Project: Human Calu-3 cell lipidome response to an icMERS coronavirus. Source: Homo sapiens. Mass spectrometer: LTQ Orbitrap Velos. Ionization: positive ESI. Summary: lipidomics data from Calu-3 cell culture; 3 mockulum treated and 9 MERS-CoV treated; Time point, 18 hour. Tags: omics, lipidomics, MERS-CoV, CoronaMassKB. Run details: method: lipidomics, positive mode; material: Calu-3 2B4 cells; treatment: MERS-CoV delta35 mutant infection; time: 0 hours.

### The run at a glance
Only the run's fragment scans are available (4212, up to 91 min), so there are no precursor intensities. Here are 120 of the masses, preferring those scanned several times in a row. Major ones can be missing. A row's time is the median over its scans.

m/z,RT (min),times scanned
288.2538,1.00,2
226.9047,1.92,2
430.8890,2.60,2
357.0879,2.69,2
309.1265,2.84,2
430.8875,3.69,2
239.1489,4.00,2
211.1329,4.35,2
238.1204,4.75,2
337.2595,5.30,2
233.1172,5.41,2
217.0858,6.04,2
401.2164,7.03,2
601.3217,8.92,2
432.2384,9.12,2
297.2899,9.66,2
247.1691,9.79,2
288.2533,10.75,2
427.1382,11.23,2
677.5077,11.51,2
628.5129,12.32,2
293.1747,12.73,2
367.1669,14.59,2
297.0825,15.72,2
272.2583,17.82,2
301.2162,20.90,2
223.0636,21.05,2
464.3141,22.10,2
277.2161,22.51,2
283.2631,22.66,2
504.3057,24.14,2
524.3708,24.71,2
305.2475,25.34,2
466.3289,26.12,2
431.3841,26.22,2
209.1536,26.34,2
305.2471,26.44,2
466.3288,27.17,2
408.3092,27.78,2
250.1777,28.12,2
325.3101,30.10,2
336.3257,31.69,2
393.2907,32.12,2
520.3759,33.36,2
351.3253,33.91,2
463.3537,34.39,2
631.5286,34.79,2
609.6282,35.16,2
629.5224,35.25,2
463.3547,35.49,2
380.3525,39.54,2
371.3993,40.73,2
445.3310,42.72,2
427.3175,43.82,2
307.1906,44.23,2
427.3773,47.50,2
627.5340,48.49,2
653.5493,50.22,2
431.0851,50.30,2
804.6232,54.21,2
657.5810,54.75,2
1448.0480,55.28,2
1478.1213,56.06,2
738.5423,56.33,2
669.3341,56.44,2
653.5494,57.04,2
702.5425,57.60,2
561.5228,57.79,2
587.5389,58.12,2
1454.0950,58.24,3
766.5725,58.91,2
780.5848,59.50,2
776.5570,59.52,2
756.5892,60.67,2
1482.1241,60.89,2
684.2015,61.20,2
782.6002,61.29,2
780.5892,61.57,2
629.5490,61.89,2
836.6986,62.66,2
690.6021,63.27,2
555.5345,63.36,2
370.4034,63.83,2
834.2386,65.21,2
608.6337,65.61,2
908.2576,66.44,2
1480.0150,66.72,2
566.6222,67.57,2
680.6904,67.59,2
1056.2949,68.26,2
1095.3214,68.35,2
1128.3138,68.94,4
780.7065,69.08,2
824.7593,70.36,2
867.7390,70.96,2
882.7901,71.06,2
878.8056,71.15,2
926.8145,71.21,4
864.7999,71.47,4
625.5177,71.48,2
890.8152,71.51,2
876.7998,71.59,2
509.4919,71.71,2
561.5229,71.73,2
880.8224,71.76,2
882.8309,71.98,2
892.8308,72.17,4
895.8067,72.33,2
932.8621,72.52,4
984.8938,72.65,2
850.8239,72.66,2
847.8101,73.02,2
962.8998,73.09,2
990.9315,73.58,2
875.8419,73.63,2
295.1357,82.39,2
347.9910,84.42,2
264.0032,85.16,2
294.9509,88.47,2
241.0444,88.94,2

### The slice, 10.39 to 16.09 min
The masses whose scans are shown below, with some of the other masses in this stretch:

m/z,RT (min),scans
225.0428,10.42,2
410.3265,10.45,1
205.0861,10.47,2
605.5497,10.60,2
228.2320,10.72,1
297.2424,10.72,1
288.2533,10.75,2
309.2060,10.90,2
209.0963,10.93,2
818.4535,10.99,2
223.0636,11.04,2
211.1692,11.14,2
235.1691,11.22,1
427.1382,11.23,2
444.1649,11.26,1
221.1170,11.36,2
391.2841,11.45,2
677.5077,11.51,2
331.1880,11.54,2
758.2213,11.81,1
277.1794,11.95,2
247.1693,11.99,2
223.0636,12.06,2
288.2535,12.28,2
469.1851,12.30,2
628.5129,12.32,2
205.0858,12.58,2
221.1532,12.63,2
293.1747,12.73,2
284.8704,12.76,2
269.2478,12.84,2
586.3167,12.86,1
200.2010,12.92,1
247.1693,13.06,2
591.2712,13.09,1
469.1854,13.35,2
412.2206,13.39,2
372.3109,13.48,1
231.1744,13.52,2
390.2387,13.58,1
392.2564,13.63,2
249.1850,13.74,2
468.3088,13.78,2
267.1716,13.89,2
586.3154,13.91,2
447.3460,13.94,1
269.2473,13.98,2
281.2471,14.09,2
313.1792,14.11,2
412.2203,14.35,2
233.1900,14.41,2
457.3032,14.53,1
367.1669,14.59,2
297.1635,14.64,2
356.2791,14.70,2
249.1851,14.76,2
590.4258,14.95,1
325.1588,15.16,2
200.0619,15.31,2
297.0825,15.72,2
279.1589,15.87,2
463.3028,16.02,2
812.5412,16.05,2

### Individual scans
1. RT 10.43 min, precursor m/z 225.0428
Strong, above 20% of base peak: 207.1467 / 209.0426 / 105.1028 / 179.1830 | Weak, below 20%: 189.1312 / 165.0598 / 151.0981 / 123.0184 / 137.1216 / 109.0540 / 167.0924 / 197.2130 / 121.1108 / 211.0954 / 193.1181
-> Small ions: 123.0184 C5H3N2O2+. No confident formula. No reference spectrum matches.

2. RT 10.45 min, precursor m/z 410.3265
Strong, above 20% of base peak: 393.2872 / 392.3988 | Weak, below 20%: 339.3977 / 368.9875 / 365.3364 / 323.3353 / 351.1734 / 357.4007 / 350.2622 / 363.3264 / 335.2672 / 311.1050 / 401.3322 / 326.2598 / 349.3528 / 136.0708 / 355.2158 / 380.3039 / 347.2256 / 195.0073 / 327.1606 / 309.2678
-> Best ion formula, uncertain: C24H44NO4+. Much of the strong signal is not assigned to this ion.

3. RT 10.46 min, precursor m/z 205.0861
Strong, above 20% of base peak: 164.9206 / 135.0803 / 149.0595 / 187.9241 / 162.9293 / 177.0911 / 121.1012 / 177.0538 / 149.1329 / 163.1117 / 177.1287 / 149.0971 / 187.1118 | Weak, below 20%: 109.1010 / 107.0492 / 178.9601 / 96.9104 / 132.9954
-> Best ion formula, uncertain: C12H13O3+. This scan alone may not settle the call.

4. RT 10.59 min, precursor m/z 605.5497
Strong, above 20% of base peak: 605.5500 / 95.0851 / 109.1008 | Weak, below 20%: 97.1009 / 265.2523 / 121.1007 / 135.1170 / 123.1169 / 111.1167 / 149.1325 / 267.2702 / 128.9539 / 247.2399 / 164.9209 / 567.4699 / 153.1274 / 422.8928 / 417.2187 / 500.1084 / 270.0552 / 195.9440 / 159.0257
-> Likely formula C39H74O5 ([M+H-H2O]+, ion C39H73O4+). (p = 0.90). Class: Glycerolipids.
Peaks:
  605.5500 C39H73O4+ (precursor)
  265.2523 C18H33O+
  153.1274 C10H17O+
  149.1325 C11H17+
  135.1170 C10H15+
  123.1169 C9H15+
  121.1007 C9H13+
  111.1167 C8H15+
  109.1008 C8H13+
  97.1009 C7H13+
  95.0851 C7H11+

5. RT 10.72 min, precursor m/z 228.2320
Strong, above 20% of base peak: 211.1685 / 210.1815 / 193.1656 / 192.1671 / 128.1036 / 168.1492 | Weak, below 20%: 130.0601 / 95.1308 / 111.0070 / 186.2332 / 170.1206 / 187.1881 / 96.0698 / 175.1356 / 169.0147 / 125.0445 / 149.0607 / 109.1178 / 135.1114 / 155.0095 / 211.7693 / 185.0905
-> No confident formula. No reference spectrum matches.

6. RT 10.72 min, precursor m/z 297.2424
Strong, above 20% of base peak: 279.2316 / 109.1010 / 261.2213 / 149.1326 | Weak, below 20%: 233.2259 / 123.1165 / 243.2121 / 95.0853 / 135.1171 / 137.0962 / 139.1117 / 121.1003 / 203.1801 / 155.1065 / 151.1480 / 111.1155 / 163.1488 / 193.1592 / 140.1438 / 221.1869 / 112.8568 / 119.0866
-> Likely formula C18H32O3 ([M+H]+, ion C18H33O3+). (p = 0.75).
Peaks:
  279.2316 C18H31O2+
  261.2213 C18H29O+
  233.2259 C17H29+
  203.1801 C15H23+
  193.1592 C13H21O+
  163.1488 C12H19+
  155.1065 C9H15O2+
  151.1480 C11H19+
  149.1326 C11H17+
  139.1117 C9H15O+
  137.0962 C9H13O+
  135.1171 C10H15+
  123.1165 C9H15+
  121.1003 C9H13+
  109.1010 C8H13+
  95.0853 C7H11+

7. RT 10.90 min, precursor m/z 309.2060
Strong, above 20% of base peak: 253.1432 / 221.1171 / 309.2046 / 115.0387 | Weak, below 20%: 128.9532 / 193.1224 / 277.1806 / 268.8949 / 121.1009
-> Likely formula C18H28O4 ([M+H]+, ion C18H29O4+). (p = 0.93).
Peaks:
  309.2046 C18H29O4+ (precursor)
  277.1806 C17H25O3+
  253.1432 C14H21O4+
  221.1171 C13H17O3+
  193.1224 C12H17O2+
  121.1009 C9H13+
  115.0387 C5H7O3+

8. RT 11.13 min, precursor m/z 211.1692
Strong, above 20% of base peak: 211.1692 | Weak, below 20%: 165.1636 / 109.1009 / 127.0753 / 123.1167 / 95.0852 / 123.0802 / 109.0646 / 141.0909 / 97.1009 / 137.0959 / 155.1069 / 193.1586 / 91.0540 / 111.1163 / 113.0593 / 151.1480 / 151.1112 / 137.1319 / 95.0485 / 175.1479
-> Likely formula C13H22O2 ([M+H]+, ion C13H23O2+). (p = 0.99).
Candidates for C13H22O2 [M+H]+, with the chance of each:
  0.17 2-heptyl-3,4-dimethyl-2H-furan-5-one, CCCCCCCC1OC(=O)C(C)=C1C
  0.04 5-methyl-3-(5-methylheptyl)furan-2(5H)-one, CCC(C)CCCCC1=CC(C)OC1=O
  0.03 3-nonylideneoxolan-2-one, CCCCCCCCC=C1CCOC1=O
  0.76 other
Peaks:
  211.1692 C13H23O2+ (precursor)
  193.1586 C13H21O+
  175.1479 C13H19+
  165.1636 C12H21+
  155.1069 C9H15O2+
  151.1480 C11H19+
  151.1112 C10H15O+
  141.0909 C8H13O2+
  137.1319 C10H17+
  137.0959 C9H13O+
  127.0753 C7H11O2+
  123.1167 C9H15+
  123.0802 C8H11O+
  113.0593 C6H9O2+
  111.1163 C8H15+
  109.1009 C8H13+
  109.0646 C7H9O+
  97.1009 C7H13+
  95.0852 C7H11+
  95.0485 C6H7O+
  91.0540 C7H7+

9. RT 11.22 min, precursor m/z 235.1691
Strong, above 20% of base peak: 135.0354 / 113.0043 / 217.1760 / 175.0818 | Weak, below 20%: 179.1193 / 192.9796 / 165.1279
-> Ion formula C15H23O2+; adduct and structure open. This scan alone may not settle the call. Much of the strong signal is not assigned to this ion.

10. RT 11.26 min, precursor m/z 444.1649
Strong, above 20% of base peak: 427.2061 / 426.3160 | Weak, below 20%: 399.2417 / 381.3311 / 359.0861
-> Ion formula C23H26NO8+; adduct and structure open. This scan alone may not settle the call. Much of the strong signal is not assigned to this ion.

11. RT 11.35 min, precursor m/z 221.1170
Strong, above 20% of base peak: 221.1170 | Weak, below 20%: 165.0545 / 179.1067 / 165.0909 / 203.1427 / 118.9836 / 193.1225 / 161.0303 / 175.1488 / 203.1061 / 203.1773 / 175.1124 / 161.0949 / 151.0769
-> Ion formula C13H17O3+; adduct and structure open. (p = 0.98).
Peaks:
  221.1170 C13H17O3+ (precursor)
  203.1061 C13H15O2+
  193.1225 C12H17O2+
  179.1067 C11H15O2+
  175.1124 C12H15O+
  165.0909 C10H13O2+
  165.0545 C9H9O3+

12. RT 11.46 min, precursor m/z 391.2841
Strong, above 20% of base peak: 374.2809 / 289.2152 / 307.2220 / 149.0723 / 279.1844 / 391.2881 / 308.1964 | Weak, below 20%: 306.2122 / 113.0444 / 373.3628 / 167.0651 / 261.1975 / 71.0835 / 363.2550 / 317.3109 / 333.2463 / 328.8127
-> Best ion formula, uncertain: C24H39O4+. Much of the strong signal is not assigned to this ion.

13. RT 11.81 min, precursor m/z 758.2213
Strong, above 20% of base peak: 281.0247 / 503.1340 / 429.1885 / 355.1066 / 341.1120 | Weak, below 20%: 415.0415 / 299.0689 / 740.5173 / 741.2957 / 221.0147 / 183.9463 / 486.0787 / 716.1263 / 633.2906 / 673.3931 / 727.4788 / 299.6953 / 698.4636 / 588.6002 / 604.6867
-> Reads as siloxane background ion. This scan alone may not settle the call. (p = 0.93)

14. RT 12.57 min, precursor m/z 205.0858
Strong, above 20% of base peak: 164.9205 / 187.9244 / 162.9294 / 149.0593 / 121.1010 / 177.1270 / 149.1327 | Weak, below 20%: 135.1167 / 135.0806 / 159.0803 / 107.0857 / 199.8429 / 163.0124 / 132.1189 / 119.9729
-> Best ion formula, uncertain: C12H13O3+. The call may need more than this one scan.

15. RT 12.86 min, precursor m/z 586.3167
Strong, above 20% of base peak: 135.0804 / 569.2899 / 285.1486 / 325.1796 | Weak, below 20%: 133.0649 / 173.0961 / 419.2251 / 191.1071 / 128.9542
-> Tentatively CC(C)(c1ccc(O)cc1)c1ccc(OCC(O)COc2ccc(C(C)(C)c3ccc(OCC4CO4)cc3)cc2)cc1 or a related isomer (C36H40O6, [M+NH4]+). (p = 0.50).
Candidates for C36H40O6 [M+NH4]+, with the chance of each:
  0.39 CC(C)(c1ccc(O)cc1)c1ccc(OCC(O)COc2ccc(C(C)(C)c3ccc(OCC4CO4)cc3)cc2)cc1
  0.32 CC1(C)c2ccc(cc2)OCC(O)COc2ccc(cc2)C(C)(C)c2ccc(cc2)OCC(O)COc2ccc1cc2
  0.29 other
Peaks:
  569.2899 C36H41O6+
  325.1796 C21H25O3+
  285.1486 C18H21O3+
  191.1071 C12H15O2+
  173.0961 C12H13O+
  135.0804 C9H11O+
  133.0649 C9H9O+

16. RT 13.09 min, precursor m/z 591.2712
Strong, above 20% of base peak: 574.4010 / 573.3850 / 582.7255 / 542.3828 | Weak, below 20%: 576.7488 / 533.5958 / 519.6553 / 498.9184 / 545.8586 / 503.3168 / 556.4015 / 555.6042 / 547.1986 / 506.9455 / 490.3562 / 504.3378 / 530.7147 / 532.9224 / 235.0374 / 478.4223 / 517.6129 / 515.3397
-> Best ion formula, uncertain: C36H40NaO6+. Another ion of the same compound would help confirm this.

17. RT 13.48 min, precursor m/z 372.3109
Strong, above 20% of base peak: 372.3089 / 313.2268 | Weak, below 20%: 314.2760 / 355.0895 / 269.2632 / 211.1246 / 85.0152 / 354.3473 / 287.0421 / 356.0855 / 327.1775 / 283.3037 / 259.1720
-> Best ion formula, uncertain: C21H42NO4+. This scan alone may not settle the call.

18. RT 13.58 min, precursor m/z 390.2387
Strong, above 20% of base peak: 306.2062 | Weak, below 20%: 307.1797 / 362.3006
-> Ranked ion formulas (unconfirmed): C21H32N3O4+ 0.40. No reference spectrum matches.

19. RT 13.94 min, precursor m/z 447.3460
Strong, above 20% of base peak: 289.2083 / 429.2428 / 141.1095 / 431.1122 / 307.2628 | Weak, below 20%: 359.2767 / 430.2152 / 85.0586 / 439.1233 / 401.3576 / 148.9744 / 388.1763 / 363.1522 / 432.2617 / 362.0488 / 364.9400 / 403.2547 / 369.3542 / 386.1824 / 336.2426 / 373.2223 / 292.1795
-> Best ion formula, uncertain: C28H47O4+. Much of the strong signal is not assigned to this ion.

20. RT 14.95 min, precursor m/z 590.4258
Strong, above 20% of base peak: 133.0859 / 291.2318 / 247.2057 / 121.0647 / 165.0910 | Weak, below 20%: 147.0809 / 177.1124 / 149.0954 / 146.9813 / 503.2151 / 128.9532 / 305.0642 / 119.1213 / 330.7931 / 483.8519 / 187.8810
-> Tentatively CCCCCCCCCc1ccc(OCCOCCOCCOCCOCCOCCOCCOCCO)cc1 or a related isomer (C31H56O9, [M+NH4]+). (p = 0.52).
Candidates for C31H56O9 [M+NH4]+, with the chance of each:
  0.29 CCCCCCCCCc1ccc(OCCOCCOCCOCCOCCOCCOCCOCCO)cc1
  0.04 CCC(C)CCC(CC)c1ccc(OCCOCCOCCOCCOCCOCCOCCOCCO)cc1
  0.04 CCCCCCC(C)(C)c1ccc(OCCOCCOCCOCCOCCOCCOCCOCCO)cc1
  0.03 CCCCC(CCCC)c1ccc(OCCOCCOCCOCCOCCOCCOCCOCCO)cc1
  0.60 other
Peaks:
  291.2318 C19H31O2+
  247.2057 C17H27O+
  165.0910 C10H13O2+
  149.0954 C10H13O+
  147.0809 C10H11O+
  121.0647 C8H9O+

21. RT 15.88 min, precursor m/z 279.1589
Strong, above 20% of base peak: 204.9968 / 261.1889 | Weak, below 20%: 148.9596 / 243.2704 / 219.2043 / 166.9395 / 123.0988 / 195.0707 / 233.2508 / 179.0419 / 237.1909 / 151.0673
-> Ion formula C16H23O4+; adduct and structure open. This scan alone may not settle the call. Much of the strong signal is not assigned to this ion.

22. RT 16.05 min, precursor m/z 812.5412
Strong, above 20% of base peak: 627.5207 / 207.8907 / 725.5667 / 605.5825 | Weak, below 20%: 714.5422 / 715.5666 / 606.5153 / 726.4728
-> Tentatively the lipid PS 38:4 (C44H78NO10P, [M+H]+). This scan alone may not settle the call. (p = 0.68).
Peaks:
  714.5422 C40H77NO7P+
  627.5207 C37H71O7+

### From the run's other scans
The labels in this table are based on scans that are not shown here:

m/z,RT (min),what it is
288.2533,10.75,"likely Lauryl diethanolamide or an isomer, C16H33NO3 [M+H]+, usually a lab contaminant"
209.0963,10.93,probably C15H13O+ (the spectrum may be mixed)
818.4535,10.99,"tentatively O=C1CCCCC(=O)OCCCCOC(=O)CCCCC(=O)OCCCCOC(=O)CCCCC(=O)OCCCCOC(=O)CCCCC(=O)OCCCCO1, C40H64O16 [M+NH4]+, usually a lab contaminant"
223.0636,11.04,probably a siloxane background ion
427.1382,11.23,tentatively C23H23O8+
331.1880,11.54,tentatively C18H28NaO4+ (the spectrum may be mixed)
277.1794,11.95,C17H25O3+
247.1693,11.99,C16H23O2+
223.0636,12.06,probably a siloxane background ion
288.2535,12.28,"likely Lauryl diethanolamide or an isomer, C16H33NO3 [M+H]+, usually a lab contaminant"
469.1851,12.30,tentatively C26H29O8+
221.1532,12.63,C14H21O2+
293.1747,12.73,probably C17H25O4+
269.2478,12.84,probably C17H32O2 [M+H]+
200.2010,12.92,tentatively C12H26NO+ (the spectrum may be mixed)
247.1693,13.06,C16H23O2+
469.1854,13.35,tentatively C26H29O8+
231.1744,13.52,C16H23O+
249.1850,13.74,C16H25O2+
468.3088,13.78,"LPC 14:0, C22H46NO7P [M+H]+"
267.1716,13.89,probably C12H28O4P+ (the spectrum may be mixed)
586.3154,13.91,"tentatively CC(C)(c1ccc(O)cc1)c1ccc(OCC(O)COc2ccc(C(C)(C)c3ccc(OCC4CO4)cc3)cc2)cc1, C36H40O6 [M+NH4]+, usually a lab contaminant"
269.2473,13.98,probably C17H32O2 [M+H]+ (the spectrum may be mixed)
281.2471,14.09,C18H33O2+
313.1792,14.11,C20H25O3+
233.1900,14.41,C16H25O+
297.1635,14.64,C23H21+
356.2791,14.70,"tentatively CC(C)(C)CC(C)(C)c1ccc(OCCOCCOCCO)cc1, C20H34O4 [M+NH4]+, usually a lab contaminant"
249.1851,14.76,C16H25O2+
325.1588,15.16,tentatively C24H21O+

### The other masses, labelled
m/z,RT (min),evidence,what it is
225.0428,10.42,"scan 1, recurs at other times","unknown (perhaps background, or a peak's tail)"
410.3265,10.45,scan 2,tentatively C24H44NO4+ (the spectrum may be mixed)
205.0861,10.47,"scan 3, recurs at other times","tentatively C12H13O3+ (perhaps background, or a peak's tail)"
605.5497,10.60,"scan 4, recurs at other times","probably C39H74O5 [M+H-H2O]+ (perhaps background, or a peak's tail)"
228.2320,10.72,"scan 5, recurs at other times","unknown (perhaps background, or a peak's tail)"
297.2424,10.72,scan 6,probably C18H32O3 [M+H]+
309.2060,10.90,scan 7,probably C18H28O4 [M+H]+
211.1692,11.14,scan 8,probably C13H22O2 [M+H]+
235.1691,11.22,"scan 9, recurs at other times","probably C15H23O2+ (the spectrum may be mixed) (perhaps background, or a peak's tail)"
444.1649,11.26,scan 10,probably C23H26NO8+ (the spectrum may be mixed)
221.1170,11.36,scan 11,C13H17O3+
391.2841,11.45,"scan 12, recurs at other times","tentatively C24H39O4+ (the spectrum may be mixed) (perhaps background, or a peak's tail)"
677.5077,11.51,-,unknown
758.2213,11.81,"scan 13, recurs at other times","probably a siloxane background ion (perhaps background, or a peak's tail)"
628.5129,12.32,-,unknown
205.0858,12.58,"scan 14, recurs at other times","tentatively C12H13O3+ (perhaps background, or a peak's tail)"
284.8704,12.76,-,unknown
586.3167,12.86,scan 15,"tentatively CC(C)(c1ccc(O)cc1)c1ccc(OCC(O)COc2ccc(C(C)(C)c3ccc(OCC4CO4)cc3)cc2)cc1 or an isomer, C36H40O6 [M+NH4]+, usually a lab contaminant"
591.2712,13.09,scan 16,tentatively C36H40NaO6+
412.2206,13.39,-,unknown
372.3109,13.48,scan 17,tentatively C21H42NO4+
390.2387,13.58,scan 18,unknown
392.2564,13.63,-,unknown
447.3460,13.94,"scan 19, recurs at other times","tentatively C28H47O4+ (the spectrum may be mixed) (perhaps background, or a peak's tail)"
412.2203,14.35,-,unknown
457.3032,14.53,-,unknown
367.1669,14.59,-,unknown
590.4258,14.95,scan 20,"tentatively CCCCCCCCCc1ccc(OCCOCCOCCOCCOCCOCCOCCOCCO)cc1 or an isomer, C31H56O9 [M+NH4]+, usually a lab contaminant"
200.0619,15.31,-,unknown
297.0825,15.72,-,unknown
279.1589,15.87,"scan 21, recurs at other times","probably C16H23O4+ (the spectrum may be mixed) (perhaps background, or a peak's tail)"
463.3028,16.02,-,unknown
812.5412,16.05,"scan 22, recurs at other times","tentatively PS 38:4, C44H78NO10P [M+H]+ (perhaps background, or a peak's tail)"